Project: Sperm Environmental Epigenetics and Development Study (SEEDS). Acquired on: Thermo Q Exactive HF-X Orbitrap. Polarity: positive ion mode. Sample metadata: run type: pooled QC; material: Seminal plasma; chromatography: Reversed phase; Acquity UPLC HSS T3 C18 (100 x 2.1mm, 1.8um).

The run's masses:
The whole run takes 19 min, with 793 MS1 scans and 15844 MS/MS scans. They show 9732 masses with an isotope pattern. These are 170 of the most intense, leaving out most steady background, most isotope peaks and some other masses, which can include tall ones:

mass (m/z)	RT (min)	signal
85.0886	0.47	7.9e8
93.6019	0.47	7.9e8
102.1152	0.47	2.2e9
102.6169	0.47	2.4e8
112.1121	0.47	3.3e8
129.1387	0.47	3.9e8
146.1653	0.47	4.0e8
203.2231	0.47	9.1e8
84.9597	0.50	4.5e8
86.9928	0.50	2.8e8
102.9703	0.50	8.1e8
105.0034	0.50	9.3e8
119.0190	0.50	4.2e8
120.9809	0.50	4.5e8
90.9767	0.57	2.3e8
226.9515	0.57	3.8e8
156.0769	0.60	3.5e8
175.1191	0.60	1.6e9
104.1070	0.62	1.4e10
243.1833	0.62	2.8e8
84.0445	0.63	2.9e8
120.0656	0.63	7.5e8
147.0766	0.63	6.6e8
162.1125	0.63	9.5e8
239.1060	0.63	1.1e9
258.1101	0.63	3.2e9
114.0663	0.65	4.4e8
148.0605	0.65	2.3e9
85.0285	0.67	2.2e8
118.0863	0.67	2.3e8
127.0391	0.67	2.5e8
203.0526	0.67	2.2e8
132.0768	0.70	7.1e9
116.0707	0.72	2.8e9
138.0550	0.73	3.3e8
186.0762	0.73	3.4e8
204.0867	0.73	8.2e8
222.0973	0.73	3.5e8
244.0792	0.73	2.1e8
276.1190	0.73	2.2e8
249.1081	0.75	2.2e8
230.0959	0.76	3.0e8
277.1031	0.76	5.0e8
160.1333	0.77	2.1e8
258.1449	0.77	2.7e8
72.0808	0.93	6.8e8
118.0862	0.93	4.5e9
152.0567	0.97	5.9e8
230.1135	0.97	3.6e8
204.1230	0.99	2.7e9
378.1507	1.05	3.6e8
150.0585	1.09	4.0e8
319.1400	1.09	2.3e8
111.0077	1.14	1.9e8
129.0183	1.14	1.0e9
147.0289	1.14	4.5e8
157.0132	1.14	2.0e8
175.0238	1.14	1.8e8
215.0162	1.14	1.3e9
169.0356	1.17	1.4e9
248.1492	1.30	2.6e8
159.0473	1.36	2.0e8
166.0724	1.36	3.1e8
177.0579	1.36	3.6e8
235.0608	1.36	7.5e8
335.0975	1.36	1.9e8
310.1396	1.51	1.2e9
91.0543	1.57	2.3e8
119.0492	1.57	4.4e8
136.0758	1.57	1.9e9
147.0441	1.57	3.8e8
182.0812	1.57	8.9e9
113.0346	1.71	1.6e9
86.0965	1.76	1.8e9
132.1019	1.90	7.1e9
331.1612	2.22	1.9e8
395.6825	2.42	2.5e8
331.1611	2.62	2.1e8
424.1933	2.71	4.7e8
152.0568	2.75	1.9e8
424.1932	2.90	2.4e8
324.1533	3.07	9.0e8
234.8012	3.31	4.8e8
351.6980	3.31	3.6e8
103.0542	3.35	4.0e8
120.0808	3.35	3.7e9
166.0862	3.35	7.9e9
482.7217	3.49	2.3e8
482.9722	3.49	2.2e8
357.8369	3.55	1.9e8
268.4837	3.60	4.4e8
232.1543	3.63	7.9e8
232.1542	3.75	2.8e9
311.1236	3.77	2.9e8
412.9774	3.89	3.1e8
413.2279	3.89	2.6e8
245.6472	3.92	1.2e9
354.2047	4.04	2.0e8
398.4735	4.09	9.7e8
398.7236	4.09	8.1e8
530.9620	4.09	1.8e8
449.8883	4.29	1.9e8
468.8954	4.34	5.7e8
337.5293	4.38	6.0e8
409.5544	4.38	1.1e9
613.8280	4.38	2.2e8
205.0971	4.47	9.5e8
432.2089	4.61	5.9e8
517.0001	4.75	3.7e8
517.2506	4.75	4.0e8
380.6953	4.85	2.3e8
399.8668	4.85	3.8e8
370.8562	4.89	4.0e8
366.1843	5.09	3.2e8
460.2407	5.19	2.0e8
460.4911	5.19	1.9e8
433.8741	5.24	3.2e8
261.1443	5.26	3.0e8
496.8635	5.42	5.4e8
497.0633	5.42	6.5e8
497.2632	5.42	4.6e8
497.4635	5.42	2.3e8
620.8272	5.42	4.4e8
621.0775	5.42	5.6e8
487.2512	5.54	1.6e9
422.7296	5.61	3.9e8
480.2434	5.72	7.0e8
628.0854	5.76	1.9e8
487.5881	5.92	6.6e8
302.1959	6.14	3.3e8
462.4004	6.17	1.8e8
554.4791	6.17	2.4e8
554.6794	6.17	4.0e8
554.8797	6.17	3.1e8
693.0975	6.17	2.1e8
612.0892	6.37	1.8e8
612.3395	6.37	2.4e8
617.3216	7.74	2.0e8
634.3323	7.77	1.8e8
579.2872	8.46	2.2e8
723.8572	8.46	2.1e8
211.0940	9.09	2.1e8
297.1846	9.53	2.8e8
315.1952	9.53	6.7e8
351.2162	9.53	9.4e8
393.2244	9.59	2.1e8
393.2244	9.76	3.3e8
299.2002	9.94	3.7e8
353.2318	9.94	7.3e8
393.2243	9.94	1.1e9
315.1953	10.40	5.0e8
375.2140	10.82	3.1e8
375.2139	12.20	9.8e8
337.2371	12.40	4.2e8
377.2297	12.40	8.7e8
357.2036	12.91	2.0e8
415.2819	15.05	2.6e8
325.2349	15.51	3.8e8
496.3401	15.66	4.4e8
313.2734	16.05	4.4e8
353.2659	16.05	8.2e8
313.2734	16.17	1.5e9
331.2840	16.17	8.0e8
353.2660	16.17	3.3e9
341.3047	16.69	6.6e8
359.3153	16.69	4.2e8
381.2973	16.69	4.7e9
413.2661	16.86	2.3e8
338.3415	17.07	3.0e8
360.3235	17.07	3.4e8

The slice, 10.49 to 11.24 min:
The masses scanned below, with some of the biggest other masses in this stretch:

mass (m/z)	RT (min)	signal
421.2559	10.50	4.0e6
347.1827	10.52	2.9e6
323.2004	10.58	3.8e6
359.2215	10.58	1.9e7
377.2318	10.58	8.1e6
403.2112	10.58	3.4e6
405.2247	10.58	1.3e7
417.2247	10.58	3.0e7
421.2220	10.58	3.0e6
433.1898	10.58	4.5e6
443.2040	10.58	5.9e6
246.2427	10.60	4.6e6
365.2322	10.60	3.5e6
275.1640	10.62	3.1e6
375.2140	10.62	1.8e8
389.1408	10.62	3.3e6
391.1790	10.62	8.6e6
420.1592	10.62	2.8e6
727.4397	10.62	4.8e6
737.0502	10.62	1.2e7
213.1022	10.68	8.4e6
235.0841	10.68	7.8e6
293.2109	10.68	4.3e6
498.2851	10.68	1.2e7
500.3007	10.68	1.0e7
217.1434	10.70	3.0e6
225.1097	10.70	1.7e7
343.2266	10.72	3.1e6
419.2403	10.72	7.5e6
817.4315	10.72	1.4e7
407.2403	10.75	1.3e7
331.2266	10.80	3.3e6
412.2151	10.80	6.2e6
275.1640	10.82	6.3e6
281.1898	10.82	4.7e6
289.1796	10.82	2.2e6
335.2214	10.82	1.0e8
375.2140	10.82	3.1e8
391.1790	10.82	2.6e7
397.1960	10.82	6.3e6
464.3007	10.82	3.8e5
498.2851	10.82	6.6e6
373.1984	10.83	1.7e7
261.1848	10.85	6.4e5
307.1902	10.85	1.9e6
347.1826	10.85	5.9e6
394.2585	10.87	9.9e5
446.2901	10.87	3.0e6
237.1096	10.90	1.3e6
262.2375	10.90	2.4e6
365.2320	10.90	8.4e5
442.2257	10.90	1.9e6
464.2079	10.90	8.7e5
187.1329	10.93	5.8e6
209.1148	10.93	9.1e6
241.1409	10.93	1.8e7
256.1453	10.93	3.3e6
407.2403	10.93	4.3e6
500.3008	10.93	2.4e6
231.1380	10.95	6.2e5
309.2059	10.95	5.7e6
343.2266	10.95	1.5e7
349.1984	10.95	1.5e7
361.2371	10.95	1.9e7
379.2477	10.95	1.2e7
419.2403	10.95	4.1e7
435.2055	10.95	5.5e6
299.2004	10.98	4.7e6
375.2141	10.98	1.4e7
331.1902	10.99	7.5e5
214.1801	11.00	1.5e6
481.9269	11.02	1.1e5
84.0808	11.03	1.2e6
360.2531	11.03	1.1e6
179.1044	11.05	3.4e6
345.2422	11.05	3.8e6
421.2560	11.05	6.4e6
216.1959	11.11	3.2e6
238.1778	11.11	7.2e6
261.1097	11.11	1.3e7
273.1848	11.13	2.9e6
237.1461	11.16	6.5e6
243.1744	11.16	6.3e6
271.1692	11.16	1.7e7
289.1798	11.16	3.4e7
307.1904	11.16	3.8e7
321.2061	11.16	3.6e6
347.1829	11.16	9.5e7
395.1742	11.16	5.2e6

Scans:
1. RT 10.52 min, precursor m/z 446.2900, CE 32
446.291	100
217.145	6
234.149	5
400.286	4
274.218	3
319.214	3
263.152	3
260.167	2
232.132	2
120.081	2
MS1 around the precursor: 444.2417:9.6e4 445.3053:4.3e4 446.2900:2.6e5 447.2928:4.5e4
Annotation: The ion is C26H40NO5+. Confidence 0.94.
Annotated peaks: 446.291 precursor; 400.286 C25H38NO3+; 319.214 C19H29NO3+•; 263.152 C15H21NO3+•; 234.149 C14H20NO2+; 217.145 C14H19NO+•; 120.081 C8H10N+

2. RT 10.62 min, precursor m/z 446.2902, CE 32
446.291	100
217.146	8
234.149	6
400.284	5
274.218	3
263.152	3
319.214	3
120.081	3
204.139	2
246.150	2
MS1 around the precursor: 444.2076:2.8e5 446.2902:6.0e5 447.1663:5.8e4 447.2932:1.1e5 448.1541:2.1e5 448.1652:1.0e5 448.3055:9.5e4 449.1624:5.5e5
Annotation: The ion is C26H40NO5+. Confidence 0.91.
Annotated peaks: 446.291 precursor; 400.284 C25H38NO3+; 319.214 C19H29NO3+•; 263.152 C15H21NO3+•; 234.149 C14H20NO2+; 217.146 C14H19NO+•; 204.139 C13H18NO+; 120.081 C8H10N+

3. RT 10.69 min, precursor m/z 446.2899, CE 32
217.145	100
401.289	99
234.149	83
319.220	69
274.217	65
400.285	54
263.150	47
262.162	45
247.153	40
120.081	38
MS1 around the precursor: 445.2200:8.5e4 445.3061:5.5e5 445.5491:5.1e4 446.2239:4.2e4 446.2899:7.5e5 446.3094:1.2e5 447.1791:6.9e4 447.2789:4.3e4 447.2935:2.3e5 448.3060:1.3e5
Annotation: Precursor loses CH2O2 to 400.285. Small ions: 120.081 C8H10N+. Commonly read as 120.081 (phenylalanine immonium), though other structures fit. Formula: undetermined. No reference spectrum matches.

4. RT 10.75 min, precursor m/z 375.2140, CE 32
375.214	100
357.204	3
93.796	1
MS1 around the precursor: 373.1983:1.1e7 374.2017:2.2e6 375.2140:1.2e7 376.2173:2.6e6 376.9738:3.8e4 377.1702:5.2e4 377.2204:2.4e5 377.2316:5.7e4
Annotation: The ion is C20H32NaO5+. This scan alone may not settle the call. Confidence 0.97.
Annotated peaks: 375.214 precursor; 357.204 C20H30NaO4+
Possible structures for C20H32O5 [M+Na]+ (probability): 14% PGI2, CCCCCC(O)C=CC1C(O)CC2OC(=CCCCC(=O)O)CC21; 7% Prostaglandin E2, CCCCCC(O)C=CC1C(O)CC(=O)C1CC=CCCCC(=O)O; 79% not listed

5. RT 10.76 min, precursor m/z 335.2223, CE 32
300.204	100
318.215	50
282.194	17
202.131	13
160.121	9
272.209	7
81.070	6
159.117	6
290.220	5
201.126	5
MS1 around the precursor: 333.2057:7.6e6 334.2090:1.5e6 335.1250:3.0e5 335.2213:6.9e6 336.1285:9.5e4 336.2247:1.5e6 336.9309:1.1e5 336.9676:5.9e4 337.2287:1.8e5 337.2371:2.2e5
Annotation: Small ions: 159.117 C12H15+, 81.070 C6H9+. Formula: undetermined. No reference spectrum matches.

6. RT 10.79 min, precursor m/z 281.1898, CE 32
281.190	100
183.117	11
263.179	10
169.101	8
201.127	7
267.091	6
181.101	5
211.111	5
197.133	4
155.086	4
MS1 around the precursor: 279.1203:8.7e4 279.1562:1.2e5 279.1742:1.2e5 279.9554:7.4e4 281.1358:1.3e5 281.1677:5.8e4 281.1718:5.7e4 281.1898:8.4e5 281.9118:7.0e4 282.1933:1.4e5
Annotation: The ion is C20H25O+. Confidence 0.99.
Annotated peaks: 281.190 precursor; 263.179 C20H23+; 211.111 C15H15O+; 201.127 C14H17O+; 197.133 C15H17+; 183.117 C14H15+; 181.101 C14H13+; 169.101 C13H13+; 155.086 C12H11+

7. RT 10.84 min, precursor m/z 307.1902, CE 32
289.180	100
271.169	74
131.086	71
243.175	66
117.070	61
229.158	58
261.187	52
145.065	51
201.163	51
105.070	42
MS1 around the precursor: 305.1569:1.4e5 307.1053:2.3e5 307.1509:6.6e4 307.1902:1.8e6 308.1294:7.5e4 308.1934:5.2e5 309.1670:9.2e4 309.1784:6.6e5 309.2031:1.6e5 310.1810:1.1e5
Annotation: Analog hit: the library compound | C=C1C(=O)OC2C1CCC(C)C(CCC(=O)O)C2(C)O | [M+H-H2O]+ | delta +42.0470 | +C3H6. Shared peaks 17, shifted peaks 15. That gives C18H27O4+. Treat the relationship as a lead only.
Annotated peaks: 289.180 C18H25O3+; 271.169 C18H23O2+; 243.175 C17H23O+; 229.158 C16H21O+; 201.163 C15H21+; 145.065 C10H9O+; 131.086 C10H11+; 117.070 C9H9+; 105.070 C8H9+

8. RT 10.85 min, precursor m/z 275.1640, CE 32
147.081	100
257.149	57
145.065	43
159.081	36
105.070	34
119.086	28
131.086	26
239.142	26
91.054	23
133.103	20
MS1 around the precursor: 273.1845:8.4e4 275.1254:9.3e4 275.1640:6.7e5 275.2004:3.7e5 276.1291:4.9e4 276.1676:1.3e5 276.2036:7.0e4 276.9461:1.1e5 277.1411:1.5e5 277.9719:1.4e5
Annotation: The ion is C17H23O3+. Confidence 1.00.
Annotated peaks: 159.081 C11H11O+; 147.081 C10H11O+; 145.065 C10H9O+; 131.086 C10H11+; 119.086 C9H11+; 105.070 C8H9+; 91.054 C7H7+

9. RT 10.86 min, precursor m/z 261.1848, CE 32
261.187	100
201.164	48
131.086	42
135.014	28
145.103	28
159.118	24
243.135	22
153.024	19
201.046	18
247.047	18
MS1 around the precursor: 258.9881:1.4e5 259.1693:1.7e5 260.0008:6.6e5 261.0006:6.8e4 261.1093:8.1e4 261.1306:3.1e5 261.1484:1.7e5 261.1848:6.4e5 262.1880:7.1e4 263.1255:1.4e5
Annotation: The ion is C17H25O2+. Confidence 0.92.
Annotated peaks: 261.187 precursor; 201.164 C15H21+; 159.118 C12H15+; 131.086 C10H11+

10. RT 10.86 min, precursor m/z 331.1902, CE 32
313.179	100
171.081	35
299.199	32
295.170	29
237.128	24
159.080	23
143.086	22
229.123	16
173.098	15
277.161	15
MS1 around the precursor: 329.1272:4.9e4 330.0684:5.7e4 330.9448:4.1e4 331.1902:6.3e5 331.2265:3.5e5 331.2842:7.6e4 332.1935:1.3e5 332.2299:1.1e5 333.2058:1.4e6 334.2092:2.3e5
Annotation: The ion is C20H27O4+. Confidence 1.00.
Annotated peaks: 313.179 C20H25O3+; 295.170 C20H23O2+; 237.128 C17H17O+; 229.123 C15H17O2+; 171.081 C12H11O+; 159.080 C11H11O+; 143.086 C11H11+

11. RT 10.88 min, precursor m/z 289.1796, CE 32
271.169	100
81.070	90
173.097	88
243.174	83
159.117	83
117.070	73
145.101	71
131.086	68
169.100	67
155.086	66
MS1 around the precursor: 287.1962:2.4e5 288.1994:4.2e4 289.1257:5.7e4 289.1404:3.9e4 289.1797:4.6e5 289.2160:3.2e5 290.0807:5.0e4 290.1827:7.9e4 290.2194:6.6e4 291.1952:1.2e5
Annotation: Elutes with scan 7, which has this ion among its fragments, so it may be a piece broken off in the ion source. Without that clue: The ion is C18H25O3+. Confidence 0.99.
Annotated peaks: 271.169 C18H23O2+; 243.174 C17H23O+; 173.097 C12H13O+; 159.117 C12H15+; 155.086 C12H11+; 145.101 C11H13+; 131.086 C10H11+; 117.070 C9H9+; 81.070 C6H9+

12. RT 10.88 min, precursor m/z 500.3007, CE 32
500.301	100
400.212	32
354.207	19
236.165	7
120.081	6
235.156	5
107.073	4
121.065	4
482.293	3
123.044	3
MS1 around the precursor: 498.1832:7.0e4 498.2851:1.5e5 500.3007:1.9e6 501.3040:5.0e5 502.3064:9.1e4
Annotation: The ion is C29H42NO6+. Confidence 0.97. Class: Carboxylic acids and derivatives.
Annotated peaks: 500.301 precursor; 400.212 C23H30NO5+; 354.207 C22H28NO3+; 236.165 C14H22NO2+; 235.156 C14H21NO2+•; 123.044 C7H7O2+; 121.065 C8H9O+; 120.081 C8H10N+; 107.073 C7H9N+•

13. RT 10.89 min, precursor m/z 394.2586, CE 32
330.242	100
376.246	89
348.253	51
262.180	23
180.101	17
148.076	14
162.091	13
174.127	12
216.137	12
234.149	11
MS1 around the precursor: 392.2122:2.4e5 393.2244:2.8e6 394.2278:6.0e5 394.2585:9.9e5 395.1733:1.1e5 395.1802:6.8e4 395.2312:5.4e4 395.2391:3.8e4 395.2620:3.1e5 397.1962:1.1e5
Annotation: C22H36NO5+; most likely C22H35NO5 as [M+H]+. No structure assigned. Confidence 0.94. Class: Carboxylic acids and derivatives.
Annotated peaks: 348.253 C21H34NO3+; 330.242 C21H32NO2+; 262.180 C16H24NO2+; 234.149 C14H20NO2+; 180.101 C10H14NO2+; 162.091 C10H12NO+; 148.076 C9H10NO+

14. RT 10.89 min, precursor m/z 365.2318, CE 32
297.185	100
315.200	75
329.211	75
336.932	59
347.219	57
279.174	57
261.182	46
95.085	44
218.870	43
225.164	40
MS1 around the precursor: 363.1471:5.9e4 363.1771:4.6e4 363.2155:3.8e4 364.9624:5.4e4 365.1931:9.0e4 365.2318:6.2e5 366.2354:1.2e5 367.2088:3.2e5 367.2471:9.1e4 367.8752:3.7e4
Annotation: The ion is C21H33O5+. Confidence 0.96.
Annotated peaks: 329.211 C21H29O3+; 297.185 C20H25O2+; 279.174 C20H23O+; 95.085 C7H11+

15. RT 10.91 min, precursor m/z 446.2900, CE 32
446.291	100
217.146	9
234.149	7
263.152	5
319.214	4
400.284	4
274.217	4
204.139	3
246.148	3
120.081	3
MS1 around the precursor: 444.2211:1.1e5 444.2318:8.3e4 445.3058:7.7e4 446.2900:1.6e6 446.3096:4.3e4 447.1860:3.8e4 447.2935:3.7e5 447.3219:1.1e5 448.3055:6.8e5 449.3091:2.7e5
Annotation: The ion is C26H40NO5+. Confidence 0.91.
Annotated peaks: 446.291 precursor; 400.284 C25H38NO3+; 319.214 C19H29NO3+•; 274.217 C18H28NO+; 263.152 C15H21NO3+•; 246.148 C15H20NO2+; 234.149 C14H20NO2+; 217.146 C14H19NO+•; 204.139 C13H18NO+; 120.081 C8H10N+

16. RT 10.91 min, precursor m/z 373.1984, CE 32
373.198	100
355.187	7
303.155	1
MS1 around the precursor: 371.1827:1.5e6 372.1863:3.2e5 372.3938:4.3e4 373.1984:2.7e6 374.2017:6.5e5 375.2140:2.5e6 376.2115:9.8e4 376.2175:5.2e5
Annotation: C20H30NaO5+; most likely C20H30O5 as [M+Na]+. No structure assigned. Confidence 0.96.
Annotated peaks: 373.198 precursor; 355.187 C20H28NaO4+
Possible structures for C20H30O5 [M+Na]+ (probability): 15% C=CC1(C)CC(=O)C2(O)C(C)(O1)C(O)C=C1C(C)(C)CCC(O)C12C; 12% CC(C)=CCC1C(=O)C(C(=O)C(C)C)C(=O)C1(O)C(=O)CCC(C)C; 73% not listed

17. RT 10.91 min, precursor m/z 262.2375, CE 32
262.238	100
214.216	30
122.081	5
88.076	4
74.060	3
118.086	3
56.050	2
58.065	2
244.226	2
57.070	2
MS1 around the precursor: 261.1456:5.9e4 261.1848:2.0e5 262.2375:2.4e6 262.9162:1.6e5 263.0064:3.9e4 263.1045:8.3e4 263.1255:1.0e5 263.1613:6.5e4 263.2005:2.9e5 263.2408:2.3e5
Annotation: The ion is C14H32NO3+. Confidence 0.98.
Annotated peaks: 262.238 precursor; 214.216 C13H28NO+; 122.081 C4H12NO3+; 118.086 C5H12NO2+; 88.076 C4H10NO+; 74.060 C3H8NO+; 58.065 C3H8N+; 57.070 C4H9+; 56.050 C3H6N+

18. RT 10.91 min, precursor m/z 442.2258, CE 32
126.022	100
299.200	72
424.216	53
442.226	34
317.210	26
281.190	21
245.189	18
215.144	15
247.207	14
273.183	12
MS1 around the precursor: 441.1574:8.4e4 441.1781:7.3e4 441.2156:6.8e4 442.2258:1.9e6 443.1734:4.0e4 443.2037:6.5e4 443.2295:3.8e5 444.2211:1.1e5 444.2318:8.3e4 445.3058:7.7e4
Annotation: The ion is C22H36NO6S+. Confidence 0.97.
Annotated peaks: 442.226 precursor; 424.216 C22H34NO5S+; 299.200 C20H27O2+; 281.190 C20H25O+; 247.207 C17H27O+; 215.144 C15H19O+; 126.022 C2H8NO3S+

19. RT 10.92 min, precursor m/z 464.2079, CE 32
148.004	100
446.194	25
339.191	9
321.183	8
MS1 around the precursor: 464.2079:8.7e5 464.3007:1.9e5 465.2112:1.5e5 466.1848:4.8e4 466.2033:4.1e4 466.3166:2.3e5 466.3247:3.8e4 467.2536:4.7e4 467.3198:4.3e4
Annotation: C22H35NNaO6S+; most likely C22H35NO6S as [M+Na]+. No structure assigned. Confidence 0.97.

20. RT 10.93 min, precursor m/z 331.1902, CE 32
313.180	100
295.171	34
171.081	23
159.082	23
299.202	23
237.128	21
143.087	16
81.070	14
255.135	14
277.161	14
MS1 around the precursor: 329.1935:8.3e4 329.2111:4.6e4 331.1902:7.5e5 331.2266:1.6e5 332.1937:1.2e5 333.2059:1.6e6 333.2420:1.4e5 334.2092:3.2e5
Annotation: The ion is C20H27O4+. Confidence 1.00.
Annotated peaks: 313.180 C20H25O3+; 237.128 C17H17O+; 171.081 C12H11O+; 81.070 C6H9+

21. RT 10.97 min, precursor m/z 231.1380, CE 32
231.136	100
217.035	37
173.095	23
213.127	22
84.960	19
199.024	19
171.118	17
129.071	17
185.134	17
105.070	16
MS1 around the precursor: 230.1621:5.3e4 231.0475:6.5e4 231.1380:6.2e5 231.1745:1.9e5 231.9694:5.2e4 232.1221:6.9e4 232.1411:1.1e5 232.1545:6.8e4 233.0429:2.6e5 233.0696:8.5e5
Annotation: Precursor loses H2O to 213.127, C2H4O2 to 171.118. Small ions: 171.118 C13H15+, 105.070 C8H9+. Formula: undetermined. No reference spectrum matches.

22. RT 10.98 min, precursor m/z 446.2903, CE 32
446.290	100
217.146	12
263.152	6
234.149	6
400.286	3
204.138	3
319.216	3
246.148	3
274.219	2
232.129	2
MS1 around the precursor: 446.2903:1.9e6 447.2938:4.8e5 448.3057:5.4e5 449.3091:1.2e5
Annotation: The ion is C26H40NO5+. Confidence 0.91.
Annotated peaks: 446.290 precursor; 400.286 C25H38NO3+; 319.216 C19H29NO3+•; 263.152 C15H21NO3+•; 234.149 C14H20NO2+; 217.146 C14H19NO+•; 204.138 C13H18NO+

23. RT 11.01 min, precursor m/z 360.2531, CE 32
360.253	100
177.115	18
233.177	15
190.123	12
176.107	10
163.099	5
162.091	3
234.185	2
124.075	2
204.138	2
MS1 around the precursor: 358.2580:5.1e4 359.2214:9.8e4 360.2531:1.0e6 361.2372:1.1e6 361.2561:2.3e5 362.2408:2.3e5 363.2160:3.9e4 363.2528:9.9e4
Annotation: The ion is C22H34NO3+. Confidence 0.90.
Annotated peaks: 360.253 precursor; 234.185 C15H24NO+; 233.177 C15H23NO+•; 204.138 C13H18NO+; 190.123 C12H16NO+; 176.107 C11H14NO+; 163.099 C10H13NO+•; 162.091 C10H12NO+; 124.075 C7H10NO+

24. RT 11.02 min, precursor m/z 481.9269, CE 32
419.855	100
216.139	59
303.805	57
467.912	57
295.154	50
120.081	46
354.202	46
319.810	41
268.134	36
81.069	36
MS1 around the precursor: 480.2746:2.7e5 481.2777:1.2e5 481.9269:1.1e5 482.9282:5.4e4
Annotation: Likely inorganic or metal-containing ion. This scan alone may not settle the call. Confidence 0.78. The spectrum may be mixed.

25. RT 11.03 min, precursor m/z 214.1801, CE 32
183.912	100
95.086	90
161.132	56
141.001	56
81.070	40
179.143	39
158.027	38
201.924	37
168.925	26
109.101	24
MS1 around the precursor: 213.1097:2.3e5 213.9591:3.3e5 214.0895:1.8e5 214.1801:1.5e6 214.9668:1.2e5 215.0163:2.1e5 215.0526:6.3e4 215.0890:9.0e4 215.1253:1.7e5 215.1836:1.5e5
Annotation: The ion is C12H24NO2+. Confidence 0.93.
Annotated peaks: 179.143 C12H19O+; 161.132 C12H17+; 109.101 C8H13+; 95.086 C7H11+; 81.070 C6H9+

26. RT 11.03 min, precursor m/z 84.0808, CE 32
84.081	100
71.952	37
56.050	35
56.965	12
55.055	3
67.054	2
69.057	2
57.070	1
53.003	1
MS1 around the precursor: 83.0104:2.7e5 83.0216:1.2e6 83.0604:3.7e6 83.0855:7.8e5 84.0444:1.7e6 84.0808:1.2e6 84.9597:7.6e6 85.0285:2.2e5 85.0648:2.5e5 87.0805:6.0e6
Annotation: The ion is C5H10N+. This scan alone may not settle the call. The spectrum may be mixed.

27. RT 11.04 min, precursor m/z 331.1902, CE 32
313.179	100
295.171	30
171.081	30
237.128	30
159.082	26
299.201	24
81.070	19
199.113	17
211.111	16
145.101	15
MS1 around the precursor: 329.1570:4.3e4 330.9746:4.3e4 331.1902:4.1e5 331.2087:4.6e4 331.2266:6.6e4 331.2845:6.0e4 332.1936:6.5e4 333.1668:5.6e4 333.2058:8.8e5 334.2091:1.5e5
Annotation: The ion is C20H27O4+. Confidence 1.00.
Annotated peaks: 313.179 C20H25O3+; 237.128 C17H17O+; 211.111 C15H15O+; 171.081 C12H11O+; 145.101 C11H13+; 81.070 C6H9+

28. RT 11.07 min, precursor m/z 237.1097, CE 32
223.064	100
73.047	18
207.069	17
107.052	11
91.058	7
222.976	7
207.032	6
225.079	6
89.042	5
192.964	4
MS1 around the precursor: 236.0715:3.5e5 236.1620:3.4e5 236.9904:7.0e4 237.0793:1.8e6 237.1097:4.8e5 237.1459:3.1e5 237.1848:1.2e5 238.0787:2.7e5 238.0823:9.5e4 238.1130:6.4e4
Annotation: Likely siloxane background ion. Confidence 0.95. The spectrum may be mixed.

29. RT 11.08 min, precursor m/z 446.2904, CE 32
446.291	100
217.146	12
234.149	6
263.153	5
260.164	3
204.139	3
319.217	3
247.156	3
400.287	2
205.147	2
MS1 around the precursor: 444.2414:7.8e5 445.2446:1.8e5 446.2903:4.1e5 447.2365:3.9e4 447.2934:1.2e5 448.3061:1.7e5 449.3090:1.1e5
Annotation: The ion is C26H40NO5+. Confidence 0.91.
Annotated peaks: 446.291 precursor; 263.153 C15H21NO3+•; 260.164 C16H22NO2+; 247.156 C15H21NO2+•; 234.149 C14H20NO2+; 217.146 C14H19NO+•; 205.147 C13H19NO+•

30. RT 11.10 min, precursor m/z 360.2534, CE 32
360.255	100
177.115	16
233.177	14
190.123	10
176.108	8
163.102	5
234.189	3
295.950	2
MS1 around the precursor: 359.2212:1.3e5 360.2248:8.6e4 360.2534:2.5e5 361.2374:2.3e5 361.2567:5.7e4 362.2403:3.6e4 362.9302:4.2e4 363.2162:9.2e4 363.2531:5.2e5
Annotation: The ion is C22H34NO3+. Confidence 0.90.
Annotated peaks: 360.255 precursor; 233.177 C15H23NO+•; 190.123 C12H16NO+; 177.115 C11H15NO+•

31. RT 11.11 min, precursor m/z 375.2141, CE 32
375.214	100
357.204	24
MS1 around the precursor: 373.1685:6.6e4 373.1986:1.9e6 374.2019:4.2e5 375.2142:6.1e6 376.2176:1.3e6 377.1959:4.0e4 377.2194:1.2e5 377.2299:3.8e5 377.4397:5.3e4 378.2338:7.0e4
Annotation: [M+Na]+ of C20H32O5; a weak lead is Prostaglandin E2, CCCCCC(O)C=CC1C(O)CC(=O)C1CC=CCCCC(=O)O or something close to it. Confidence 0.52. Class: Fatty Acyls.
Annotated peaks: 375.214 precursor; 357.204 C20H30NaO4+
Possible structures for C20H32O5 [M+Na]+ (probability): 48% Prostaglandin E2, CCCCCC(O)C=CC1C(O)CC(=O)C1CC=CCCCC(=O)O; 19% PGI2, CCCCCC(O)C=CC1C(O)CC2OC(=CCCCC(=O)O)CC21; 7% PGD2 (LMFA03010004), CCCCCC(O)C=CC1C(=O)CC(O)C1CC=CCCCC(=O)O; 4% CCCCCC1C(=O)CC(O)C1C=CC(O)CC=CCCCC(=O)O; 22% not listed

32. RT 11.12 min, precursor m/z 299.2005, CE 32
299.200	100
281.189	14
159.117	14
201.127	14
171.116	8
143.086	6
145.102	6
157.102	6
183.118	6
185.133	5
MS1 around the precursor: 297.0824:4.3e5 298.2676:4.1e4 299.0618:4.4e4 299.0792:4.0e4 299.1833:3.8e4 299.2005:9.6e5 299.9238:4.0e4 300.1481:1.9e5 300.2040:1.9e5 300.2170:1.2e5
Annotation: The ion is C20H27O2+. Confidence 1.00.
Annotated peaks: 299.200 precursor; 281.189 C20H25O+; 201.127 C14H17O+; 185.133 C14H17+; 183.118 C14H15+; 171.116 C13H15+; 159.117 C12H15+; 157.102 C12H13+; 145.102 C11H13+; 143.086 C11H11+

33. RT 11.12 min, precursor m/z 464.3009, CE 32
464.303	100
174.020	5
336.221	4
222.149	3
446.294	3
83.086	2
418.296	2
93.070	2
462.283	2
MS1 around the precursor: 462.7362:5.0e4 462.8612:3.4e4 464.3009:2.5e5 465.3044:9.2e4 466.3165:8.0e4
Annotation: Best ion formula, uncertain: C26H42NO6+.

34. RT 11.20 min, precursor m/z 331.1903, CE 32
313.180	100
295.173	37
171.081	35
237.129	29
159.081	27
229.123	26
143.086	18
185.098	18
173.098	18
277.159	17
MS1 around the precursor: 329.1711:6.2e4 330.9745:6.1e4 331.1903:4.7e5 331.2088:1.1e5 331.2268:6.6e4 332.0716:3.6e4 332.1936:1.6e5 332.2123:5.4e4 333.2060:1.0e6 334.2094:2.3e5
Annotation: The ion is C20H27O4+. Confidence 0.99.
Annotated peaks: 313.180 C20H25O3+; 277.159 C20H21O+; 229.123 C15H17O2+; 171.081 C12H11O+; 159.081 C11H11O+; 143.086 C11H11+

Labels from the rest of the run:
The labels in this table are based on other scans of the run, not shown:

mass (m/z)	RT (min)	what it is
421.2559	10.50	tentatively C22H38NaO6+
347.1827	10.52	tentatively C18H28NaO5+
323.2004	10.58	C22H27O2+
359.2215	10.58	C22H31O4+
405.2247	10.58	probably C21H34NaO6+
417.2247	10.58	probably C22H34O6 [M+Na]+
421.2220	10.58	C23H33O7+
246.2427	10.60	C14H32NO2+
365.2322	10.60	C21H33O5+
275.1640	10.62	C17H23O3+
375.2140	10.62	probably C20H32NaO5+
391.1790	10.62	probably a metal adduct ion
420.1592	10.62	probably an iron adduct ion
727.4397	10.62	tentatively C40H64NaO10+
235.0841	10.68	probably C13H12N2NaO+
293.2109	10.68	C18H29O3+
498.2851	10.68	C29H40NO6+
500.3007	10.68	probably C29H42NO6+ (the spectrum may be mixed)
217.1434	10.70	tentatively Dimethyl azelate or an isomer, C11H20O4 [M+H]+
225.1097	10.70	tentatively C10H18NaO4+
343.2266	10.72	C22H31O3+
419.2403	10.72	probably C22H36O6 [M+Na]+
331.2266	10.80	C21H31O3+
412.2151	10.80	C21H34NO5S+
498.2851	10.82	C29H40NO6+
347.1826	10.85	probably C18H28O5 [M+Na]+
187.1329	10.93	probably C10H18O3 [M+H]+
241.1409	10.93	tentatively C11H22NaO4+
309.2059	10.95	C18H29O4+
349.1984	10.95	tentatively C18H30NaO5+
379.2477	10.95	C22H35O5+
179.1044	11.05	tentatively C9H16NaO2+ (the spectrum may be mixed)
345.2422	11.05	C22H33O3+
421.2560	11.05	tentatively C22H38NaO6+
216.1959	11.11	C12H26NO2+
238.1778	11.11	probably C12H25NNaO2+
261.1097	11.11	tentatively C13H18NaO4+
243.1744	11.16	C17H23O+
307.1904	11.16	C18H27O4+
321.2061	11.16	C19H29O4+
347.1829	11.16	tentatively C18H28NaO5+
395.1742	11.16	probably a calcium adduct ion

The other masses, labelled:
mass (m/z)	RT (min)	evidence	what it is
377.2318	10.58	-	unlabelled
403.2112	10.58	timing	probably [M+H-H2O]+ of the molecule that gives 421.2220 (C23H32O7)
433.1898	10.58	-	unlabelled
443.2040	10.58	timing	probably [M+Na]+ of the molecule that gives 421.2220 (C23H32O7)
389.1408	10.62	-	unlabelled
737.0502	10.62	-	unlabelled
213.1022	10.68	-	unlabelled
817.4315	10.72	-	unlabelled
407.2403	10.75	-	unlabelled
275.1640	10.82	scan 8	C17H23O3+
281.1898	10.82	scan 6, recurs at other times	C20H25O+ (perhaps background, or a peak's tail)
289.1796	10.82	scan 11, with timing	C18H25O3+, probably an in-source fragment of the molecule that gives 307.1902 (C18H27O4+)
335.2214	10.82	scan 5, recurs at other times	unlabelled (perhaps background, or a peak's tail)
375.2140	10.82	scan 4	probably C20H32NaO5+
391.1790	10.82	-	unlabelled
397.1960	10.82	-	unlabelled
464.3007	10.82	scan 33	tentatively C26H42NO6+
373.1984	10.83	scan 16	probably C20H30O5 [M+Na]+
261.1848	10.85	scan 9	C17H25O2+
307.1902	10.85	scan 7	C18H27O4+
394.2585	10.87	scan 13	probably C22H35NO5 [M+H]+
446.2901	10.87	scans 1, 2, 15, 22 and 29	C26H40NO5+
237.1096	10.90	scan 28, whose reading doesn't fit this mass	unlabelled
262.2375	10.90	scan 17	C14H32NO3+
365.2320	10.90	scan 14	C21H33O5+
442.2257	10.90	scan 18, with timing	probably [M+H]+ of the molecule that gives 464.2079 (C22H35NO6S)
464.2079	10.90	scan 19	probably C22H35NO6S [M+Na]+
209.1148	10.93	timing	probably [M+Na]+ of the molecule that gives 187.1329 (C10H18O3)
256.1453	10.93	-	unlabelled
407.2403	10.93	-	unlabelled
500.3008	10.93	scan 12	C29H42NO6+
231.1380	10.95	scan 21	unlabelled
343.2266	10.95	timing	probably [M+H-2H2O]+ of the molecule that gives 379.2477 (C22H34O5)
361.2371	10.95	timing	probably [M+H-H2O]+ of the molecule that gives 379.2477 (C22H34O5)
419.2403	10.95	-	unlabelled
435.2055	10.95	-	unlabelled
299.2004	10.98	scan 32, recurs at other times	C20H27O2+ (perhaps background, or a peak's tail)
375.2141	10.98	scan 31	tentatively Prostaglandin E2 or an isomer, C20H32O5 [M+Na]+
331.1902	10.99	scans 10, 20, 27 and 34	C20H27O4+
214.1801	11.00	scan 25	C12H24NO2+
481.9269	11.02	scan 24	probably an inorganic or metal-containing ion
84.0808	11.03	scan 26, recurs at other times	probably C5H10N+ (the spectrum may be mixed) (perhaps background, or a peak's tail)
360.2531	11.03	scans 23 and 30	C22H34NO3+
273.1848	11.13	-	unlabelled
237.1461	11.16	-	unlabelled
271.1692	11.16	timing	probably [M+H-2H2O]+ of the molecule that gives 307.1904 (C18H26O4)
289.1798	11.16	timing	probably [M+H-H2O]+ of the molecule that gives 307.1904 (C18H26O4)

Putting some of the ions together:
- At 10.58 min, 3 masses probably come from one molecule, C23H32O7: 421.2220 [M+H]+, 443.2040 [M+Na]+ and 403.2112 [M+H-H2O]+.
- At 10.90 min, 2 masses probably come from one molecule, C22H35NO6S: 464.2079 [M+Na]+ and 442.2257 [M+H]+.
- At 10.93 min, 2 masses probably come from one molecule, C10H18O3: 187.1329 [M+H]+ and 209.1148 [M+Na]+.
- At 10.95 min, 3 masses probably come from one molecule, C22H34O5: 379.2477 [M+H]+, 361.2371 [M+H-H2O]+ and 343.2266 [M+H-2H2O]+.
- At 11.16 min, 3 masses probably come from one molecule, C18H26O4: 307.1904 [M+H]+, 289.1798 [M+H-H2O]+ and 271.1692 [M+H-2H2O]+.